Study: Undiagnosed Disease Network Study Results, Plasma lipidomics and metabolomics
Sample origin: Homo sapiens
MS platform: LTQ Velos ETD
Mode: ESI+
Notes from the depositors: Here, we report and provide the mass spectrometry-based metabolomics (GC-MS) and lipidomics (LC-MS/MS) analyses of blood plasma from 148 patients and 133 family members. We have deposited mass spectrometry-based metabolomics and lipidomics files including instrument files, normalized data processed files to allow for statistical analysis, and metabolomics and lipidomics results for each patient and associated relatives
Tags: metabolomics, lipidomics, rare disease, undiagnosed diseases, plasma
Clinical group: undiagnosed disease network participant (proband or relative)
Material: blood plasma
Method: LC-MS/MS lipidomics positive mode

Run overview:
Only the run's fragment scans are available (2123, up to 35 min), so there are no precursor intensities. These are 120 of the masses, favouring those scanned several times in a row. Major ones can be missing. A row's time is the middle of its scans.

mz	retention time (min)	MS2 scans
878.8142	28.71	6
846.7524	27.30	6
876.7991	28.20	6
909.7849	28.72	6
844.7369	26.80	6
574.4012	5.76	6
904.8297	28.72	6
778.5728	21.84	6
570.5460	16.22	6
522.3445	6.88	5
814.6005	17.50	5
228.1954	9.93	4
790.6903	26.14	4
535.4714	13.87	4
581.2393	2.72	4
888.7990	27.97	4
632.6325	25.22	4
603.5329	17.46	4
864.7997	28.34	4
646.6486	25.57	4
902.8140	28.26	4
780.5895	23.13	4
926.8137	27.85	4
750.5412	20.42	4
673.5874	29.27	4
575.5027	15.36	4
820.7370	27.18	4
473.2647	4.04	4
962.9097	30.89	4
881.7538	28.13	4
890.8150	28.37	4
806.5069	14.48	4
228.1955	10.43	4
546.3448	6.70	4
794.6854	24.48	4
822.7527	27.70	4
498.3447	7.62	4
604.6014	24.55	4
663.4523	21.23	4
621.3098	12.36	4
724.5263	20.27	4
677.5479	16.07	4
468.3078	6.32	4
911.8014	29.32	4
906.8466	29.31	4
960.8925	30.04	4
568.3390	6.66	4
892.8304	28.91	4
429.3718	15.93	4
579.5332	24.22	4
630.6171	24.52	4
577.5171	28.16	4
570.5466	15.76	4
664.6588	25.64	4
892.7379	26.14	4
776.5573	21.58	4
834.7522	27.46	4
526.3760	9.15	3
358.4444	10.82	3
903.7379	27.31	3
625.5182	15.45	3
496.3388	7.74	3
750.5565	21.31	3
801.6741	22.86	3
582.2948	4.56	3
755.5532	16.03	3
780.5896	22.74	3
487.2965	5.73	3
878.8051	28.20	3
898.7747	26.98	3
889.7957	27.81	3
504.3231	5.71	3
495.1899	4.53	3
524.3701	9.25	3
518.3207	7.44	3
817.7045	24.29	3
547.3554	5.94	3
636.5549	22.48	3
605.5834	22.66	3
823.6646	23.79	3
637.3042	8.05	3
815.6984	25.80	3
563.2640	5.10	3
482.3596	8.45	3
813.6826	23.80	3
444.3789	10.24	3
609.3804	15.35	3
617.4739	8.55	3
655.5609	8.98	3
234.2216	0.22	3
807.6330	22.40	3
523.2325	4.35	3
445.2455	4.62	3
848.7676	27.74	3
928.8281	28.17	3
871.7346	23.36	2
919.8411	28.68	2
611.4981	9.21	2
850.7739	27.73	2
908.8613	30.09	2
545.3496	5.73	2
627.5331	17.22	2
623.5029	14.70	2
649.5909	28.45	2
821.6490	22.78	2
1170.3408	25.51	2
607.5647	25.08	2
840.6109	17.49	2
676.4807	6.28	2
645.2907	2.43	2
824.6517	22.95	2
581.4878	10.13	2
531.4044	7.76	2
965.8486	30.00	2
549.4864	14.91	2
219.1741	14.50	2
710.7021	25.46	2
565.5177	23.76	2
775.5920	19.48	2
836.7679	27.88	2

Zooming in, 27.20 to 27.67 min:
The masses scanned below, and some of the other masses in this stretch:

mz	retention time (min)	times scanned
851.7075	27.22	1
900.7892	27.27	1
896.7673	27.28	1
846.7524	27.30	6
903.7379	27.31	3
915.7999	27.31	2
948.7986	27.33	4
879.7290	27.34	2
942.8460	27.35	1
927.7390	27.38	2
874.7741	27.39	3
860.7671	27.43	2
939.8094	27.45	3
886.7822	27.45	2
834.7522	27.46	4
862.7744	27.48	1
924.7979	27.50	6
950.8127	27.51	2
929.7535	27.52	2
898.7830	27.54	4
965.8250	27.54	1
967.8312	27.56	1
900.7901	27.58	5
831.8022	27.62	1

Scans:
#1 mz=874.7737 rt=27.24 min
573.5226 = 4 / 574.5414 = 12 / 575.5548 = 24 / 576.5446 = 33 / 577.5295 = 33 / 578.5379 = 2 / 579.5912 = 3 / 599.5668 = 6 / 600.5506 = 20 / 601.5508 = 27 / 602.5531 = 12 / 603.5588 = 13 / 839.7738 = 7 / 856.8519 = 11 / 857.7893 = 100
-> Tentative composition C55H102NO6+. The selected precursor is its M+2 isotope peak.

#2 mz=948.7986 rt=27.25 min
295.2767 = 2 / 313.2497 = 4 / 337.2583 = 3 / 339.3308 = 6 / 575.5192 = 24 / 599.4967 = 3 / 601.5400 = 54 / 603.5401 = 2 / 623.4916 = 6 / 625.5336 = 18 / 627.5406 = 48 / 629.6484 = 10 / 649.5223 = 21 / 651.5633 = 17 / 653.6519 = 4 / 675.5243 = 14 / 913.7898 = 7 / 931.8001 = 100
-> Ion formula C61H106NO6+; adduct and structure open. (p = 0.96). Class: Glycerolipids.
Peak formulas, by exact mass:
  575.5192 = C41H67O+
  601.5400 = C36H73O6+
  931.8001 = C61H105NO5+•

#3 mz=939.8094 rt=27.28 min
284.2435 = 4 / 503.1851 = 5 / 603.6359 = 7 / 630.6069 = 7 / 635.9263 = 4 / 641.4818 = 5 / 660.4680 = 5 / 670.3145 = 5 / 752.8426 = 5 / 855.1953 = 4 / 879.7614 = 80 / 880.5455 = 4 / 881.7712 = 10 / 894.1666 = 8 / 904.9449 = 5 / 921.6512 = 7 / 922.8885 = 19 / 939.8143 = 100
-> Tentative composition C59H107N2O6+. This ion alone may not settle the call.

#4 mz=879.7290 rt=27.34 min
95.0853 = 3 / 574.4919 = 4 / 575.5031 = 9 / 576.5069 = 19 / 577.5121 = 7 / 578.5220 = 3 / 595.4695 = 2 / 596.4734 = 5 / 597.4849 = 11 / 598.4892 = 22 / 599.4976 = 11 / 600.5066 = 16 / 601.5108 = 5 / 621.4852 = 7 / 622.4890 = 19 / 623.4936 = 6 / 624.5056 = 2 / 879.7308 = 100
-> Small ions: 95.0853 C7H11+.

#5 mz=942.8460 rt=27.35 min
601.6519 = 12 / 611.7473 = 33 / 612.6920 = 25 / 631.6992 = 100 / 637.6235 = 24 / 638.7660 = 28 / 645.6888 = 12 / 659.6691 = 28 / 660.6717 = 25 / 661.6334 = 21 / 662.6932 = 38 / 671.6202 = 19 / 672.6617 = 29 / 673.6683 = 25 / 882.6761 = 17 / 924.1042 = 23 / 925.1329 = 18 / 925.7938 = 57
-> Ion formula C60H112NO6+; adduct and structure open.

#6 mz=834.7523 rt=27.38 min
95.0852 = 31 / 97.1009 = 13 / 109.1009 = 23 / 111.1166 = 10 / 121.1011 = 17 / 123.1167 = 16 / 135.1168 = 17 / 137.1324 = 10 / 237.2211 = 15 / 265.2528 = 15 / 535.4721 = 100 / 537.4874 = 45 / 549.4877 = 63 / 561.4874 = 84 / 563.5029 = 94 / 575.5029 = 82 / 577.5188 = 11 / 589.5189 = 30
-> triacylglycerol; TG 49:2; C52H96O6; [M+NH4]+.
Peak formulas, by exact mass:
  95.0852 = C7H11+
  97.1009 = C7H13+
  109.1009 = C8H13+
  111.1166 = C8H15+
  121.1011 = C9H13+
  123.1167 = C9H15+
  135.1168 = C10H15+
  137.1324 = C10H17+
  237.2211 = C16H29O+
  265.2528 = C18H33O+
  535.4721 = C34H63O4+
  537.4874 = C34H65O4+
  549.4877 = C35H65O4+
  561.4874 = C36H65O4+
  563.5029 = C36H67O4+
  575.5029 = C37H67O4+
  577.5188 = C37H69O4+
  589.5189 = C38H69O4+

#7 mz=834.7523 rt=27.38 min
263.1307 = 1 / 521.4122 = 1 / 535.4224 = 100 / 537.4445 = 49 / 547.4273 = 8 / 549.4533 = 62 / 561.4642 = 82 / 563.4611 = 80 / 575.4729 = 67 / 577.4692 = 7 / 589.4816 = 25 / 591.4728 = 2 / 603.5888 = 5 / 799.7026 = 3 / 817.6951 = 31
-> Ion formula C52H100NO6+; adduct and structure open. Much of the strong signal is not assigned to this ion.

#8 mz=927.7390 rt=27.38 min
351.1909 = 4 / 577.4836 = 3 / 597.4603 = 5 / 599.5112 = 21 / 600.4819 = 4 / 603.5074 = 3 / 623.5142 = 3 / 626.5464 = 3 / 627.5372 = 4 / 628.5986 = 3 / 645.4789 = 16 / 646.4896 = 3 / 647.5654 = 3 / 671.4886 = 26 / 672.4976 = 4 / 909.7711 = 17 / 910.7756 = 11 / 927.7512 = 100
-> Ion formula C59H100NaO6+; adduct and structure open. This scan alone may not settle the call.

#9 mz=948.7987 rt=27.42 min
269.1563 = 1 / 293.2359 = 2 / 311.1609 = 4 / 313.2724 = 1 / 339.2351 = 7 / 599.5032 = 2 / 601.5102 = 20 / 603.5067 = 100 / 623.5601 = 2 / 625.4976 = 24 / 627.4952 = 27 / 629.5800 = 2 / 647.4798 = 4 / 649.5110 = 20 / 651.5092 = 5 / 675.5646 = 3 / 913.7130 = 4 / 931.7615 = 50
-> Ion formula C61H106NO6+; adduct and structure open.

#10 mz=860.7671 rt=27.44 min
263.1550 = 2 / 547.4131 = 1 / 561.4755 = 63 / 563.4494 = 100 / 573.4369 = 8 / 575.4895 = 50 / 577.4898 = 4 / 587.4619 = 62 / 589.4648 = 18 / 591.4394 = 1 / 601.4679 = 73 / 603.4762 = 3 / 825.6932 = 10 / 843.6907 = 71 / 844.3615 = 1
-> Tentative composition C54H102NO6+. This scan alone may not settle the call.

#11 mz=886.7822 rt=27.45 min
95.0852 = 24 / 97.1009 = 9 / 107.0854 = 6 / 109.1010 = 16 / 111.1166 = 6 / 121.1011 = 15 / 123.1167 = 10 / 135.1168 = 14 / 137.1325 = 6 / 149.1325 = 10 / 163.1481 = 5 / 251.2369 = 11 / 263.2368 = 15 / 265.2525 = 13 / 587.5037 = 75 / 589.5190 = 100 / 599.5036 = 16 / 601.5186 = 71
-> Lipid: TG 53:4 (C56H100O6, [M+NH4]+).
Peak formulas, by exact mass:
  95.0852 = C7H11+
  97.1009 = C7H13+
  107.0854 = C8H11+
  109.1010 = C8H13+
  111.1166 = C8H15+
  121.1011 = C9H13+
  123.1167 = C9H15+
  135.1168 = C10H15+
  137.1325 = C10H17+
  149.1325 = C11H17+
  163.1481 = C12H19+
  251.2369 = C17H31O+
  263.2368 = C18H31O+
  265.2525 = C18H33O+
  587.5037 = C38H67O4+
  589.5190 = C38H69O4+
  599.5036 = C39H67O4+
  601.5186 = C39H69O4+

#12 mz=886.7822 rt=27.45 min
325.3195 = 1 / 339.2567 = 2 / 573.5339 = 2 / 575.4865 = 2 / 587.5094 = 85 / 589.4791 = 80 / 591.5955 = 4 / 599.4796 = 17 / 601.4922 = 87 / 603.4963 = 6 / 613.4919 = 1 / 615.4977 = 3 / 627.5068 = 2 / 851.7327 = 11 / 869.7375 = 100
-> Tentative composition C56H104NO6+. Much of the strong signal is not assigned to this ion.

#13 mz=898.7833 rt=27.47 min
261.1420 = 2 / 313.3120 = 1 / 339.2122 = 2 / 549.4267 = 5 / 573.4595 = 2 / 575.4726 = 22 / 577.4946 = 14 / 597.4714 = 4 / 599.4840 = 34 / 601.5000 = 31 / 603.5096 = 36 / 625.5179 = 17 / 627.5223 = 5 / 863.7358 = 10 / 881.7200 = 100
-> Tentative composition C57H104NO6+. Much of the strong signal is not assigned to this ion.

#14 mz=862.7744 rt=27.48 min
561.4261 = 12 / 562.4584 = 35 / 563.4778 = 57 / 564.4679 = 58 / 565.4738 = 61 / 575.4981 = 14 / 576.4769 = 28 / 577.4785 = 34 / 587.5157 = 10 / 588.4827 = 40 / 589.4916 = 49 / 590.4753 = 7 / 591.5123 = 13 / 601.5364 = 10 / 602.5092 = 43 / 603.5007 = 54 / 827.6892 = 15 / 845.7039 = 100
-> Tentative composition C54H102NO6+. The selected precursor is its M+2 isotope peak.

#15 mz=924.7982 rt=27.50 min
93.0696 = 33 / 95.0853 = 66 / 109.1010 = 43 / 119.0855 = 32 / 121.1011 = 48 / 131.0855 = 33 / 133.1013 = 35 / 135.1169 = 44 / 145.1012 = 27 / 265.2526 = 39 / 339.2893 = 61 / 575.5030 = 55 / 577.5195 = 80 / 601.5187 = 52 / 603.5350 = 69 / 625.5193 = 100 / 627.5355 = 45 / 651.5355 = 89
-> Lipid: TG 56:6 (C59H102O6, [M+NH4]+).
Peak formulas, by exact mass:
  93.0696 = C7H9+
  95.0853 = C7H11+
  109.1010 = C8H13+
  119.0855 = C9H11+
  121.1011 = C9H13+
  131.0855 = C10H11+
  133.1013 = C10H13+
  135.1169 = C10H15+
  145.1012 = C11H13+
  265.2526 = C18H33O+
  339.2893 = C21H39O3+
  575.5030 = C37H67O4+
  577.5195 = C37H69O4+
  601.5187 = C39H69O4+
  603.5350 = C39H71O4+
  625.5193 = C41H69O4+
  627.5355 = C41H71O4+
  651.5355 = C43H71O4+

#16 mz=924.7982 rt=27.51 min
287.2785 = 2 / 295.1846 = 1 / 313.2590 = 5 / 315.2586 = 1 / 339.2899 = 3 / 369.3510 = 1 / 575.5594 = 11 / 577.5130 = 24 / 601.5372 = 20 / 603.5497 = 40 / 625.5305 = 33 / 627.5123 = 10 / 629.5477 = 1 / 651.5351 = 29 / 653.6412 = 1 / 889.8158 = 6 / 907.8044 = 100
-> Ion formula C59H106NO6+; adduct and structure open.

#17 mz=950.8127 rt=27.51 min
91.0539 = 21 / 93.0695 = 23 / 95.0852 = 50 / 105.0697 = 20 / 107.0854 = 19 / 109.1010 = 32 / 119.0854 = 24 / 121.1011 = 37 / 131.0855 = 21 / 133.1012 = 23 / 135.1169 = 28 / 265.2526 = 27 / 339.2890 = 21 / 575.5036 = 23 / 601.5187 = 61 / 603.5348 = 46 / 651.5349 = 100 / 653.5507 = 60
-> [M+NH4]+ of TG 58:7, C61H104O6 (rule-based lipid annotation).
Peak formulas, by exact mass:
  91.0539 = C7H7+
  93.0695 = C7H9+
  95.0852 = C7H11+
  105.0697 = C8H9+
  107.0854 = C8H11+
  109.1010 = C8H13+
  119.0854 = C9H11+
  121.1011 = C9H13+
  131.0855 = C10H11+
  133.1012 = C10H13+
  135.1169 = C10H15+
  265.2526 = C18H33O+
  339.2890 = C21H39O3+
  575.5036 = C37H67O4+
  601.5187 = C39H69O4+
  603.5348 = C39H71O4+
  651.5349 = C43H71O4+
  653.5507 = C43H73O4+

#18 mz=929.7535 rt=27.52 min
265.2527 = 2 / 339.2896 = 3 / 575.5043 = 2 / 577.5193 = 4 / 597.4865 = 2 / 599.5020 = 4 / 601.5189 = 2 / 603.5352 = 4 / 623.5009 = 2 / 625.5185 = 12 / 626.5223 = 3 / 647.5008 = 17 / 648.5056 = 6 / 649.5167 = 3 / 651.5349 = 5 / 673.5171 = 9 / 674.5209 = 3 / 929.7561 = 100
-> Appears at about the same time as scan 15, and together they fit one molecule, C59H102O6, as [M+NH4]+ there and [M+Na]+ here. The ion is then C59H102NaO6+.
Peak formulas, by exact mass:
  265.2527 = C18H33O+
  339.2896 = C21H39O3+
  575.5043 = C37H67O4+
  577.5193 = C37H69O4+
  601.5189 = C39H69O4+
  603.5352 = C39H71O4+
  651.5349 = C43H71O4+
  673.5171 = C43H70NaO4+
  929.7561 = precursor

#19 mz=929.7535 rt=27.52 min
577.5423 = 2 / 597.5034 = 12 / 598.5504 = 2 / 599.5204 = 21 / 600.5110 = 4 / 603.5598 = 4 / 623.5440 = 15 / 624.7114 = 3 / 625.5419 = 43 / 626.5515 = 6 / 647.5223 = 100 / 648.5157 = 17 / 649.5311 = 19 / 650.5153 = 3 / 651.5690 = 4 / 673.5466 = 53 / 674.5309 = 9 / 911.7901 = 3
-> Elutes with scan 15, and together they fit one molecule, C59H102O6, as [M+NH4]+ there and [M+Na]+ here. That would make the ion C59H102NaO6+.
Peak formulas, by exact mass:
  599.5204 = C43H67O+
  625.5419 = C38H73O6+

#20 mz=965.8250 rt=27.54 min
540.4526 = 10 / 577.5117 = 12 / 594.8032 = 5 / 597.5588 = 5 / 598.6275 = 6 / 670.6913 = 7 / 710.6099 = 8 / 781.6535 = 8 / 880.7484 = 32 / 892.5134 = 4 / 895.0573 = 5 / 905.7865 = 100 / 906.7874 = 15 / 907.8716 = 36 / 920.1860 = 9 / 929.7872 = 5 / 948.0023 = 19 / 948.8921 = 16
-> Tentative composition C61H109N2O6+. This ion alone may not settle the call.

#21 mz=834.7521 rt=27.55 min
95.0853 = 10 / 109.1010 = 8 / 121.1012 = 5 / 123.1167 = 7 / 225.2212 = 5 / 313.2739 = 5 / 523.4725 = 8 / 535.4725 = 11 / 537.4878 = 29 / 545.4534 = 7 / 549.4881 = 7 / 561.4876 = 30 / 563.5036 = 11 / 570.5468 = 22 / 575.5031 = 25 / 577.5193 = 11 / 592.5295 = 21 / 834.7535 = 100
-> Ion formula C52H100NO6+; adduct and structure open. (p = 1.00). Class: Glycerolipids.
Peak formulas, by exact mass:
  95.0853 = C7H11+
  109.1010 = C8H13+
  121.1012 = C9H13+
  123.1167 = C9H15+
  225.2212 = C15H29O+
  313.2739 = C19H37O3+
  523.4725 = C33H63O4+
  535.4725 = C34H63O4+
  537.4878 = C34H65O4+
  549.4881 = C35H65O4+
  561.4876 = C36H65O4+
  563.5036 = C36H67O4+
  570.5468 = C35H72NO4+
  575.5031 = C37H67O4+
  577.5193 = C37H69O4+
  592.5295 = C37H70NO4+
  834.7535 = precursor

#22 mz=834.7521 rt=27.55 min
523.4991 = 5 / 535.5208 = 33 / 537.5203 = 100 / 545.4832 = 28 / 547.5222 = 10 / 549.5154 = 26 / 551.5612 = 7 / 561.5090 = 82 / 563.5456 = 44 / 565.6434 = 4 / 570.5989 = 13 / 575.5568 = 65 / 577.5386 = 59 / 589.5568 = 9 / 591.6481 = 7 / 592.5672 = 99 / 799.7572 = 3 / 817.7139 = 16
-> Tentative composition C52H100NO6+.

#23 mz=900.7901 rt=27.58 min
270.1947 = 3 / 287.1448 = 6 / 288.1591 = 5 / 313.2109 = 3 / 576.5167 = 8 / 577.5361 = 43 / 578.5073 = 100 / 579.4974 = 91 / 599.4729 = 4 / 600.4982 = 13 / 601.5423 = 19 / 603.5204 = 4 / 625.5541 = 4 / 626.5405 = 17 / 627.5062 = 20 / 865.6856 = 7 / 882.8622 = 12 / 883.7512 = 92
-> Tentative composition C57H104NO6+.

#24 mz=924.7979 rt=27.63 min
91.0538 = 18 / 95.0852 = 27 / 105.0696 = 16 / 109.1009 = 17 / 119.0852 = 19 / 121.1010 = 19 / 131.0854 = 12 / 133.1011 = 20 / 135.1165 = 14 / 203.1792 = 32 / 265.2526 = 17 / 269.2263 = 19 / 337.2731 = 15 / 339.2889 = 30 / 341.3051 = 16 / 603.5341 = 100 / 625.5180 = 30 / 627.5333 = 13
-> Lipid: TG 56:6 (C59H102O6, [M+NH4]+).
Peak formulas, by exact mass:
  91.0538 = C7H7+
  95.0852 = C7H11+
  105.0696 = C8H9+
  109.1009 = C8H13+
  119.0852 = C9H11+
  121.1010 = C9H13+
  131.0854 = C10H11+
  133.1011 = C10H13+
  135.1165 = C10H15+
  203.1792 = C15H23+
  265.2526 = C18H33O+
  269.2263 = C20H29+
  337.2731 = C21H37O3+
  339.2889 = C21H39O3+
  341.3051 = C21H41O3+
  603.5341 = C39H71O4+
  625.5180 = C41H69O4+
  627.5333 = C41H71O4+

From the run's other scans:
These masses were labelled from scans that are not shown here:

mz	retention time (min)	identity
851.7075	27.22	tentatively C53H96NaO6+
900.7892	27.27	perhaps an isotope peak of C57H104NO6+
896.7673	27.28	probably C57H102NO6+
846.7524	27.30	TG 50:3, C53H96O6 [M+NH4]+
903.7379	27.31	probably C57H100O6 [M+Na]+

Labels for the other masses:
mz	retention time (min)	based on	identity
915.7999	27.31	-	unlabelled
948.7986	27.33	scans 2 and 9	C61H106NO6+
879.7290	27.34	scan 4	unlabelled
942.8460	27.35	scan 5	probably C60H112NO6+
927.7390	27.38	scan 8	probably C59H100NaO6+
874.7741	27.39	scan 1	perhaps an isotope peak of C55H102NO6+
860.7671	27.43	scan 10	tentatively C54H102NO6+
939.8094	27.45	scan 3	tentatively C59H107N2O6+
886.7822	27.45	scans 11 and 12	TG 53:4, C56H100O6 [M+NH4]+
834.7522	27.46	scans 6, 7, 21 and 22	TG 49:2, C52H96O6 [M+NH4]+
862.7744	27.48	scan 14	perhaps an isotope peak of C54H102NO6+
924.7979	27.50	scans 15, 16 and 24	TG 56:6, C59H102O6 [M+NH4]+
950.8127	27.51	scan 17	TG 58:7, C61H104O6 [M+NH4]+
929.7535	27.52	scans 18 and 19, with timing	probably [M+Na]+ of the molecule that gives 924.7979 (TG 56:6)
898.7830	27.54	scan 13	tentatively C57H104NO6+ (the spectrum may be mixed)
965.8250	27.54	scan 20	tentatively C61H109N2O6+
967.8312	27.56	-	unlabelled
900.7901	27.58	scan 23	perhaps an isotope peak of C57H104NO6+
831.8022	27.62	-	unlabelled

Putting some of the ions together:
- At 27.50 min, 2 masses probably come from one molecule, TG 56:6 (C59H102O6): 924.7979 [M+NH4]+ and 929.7535 [M+Na]+.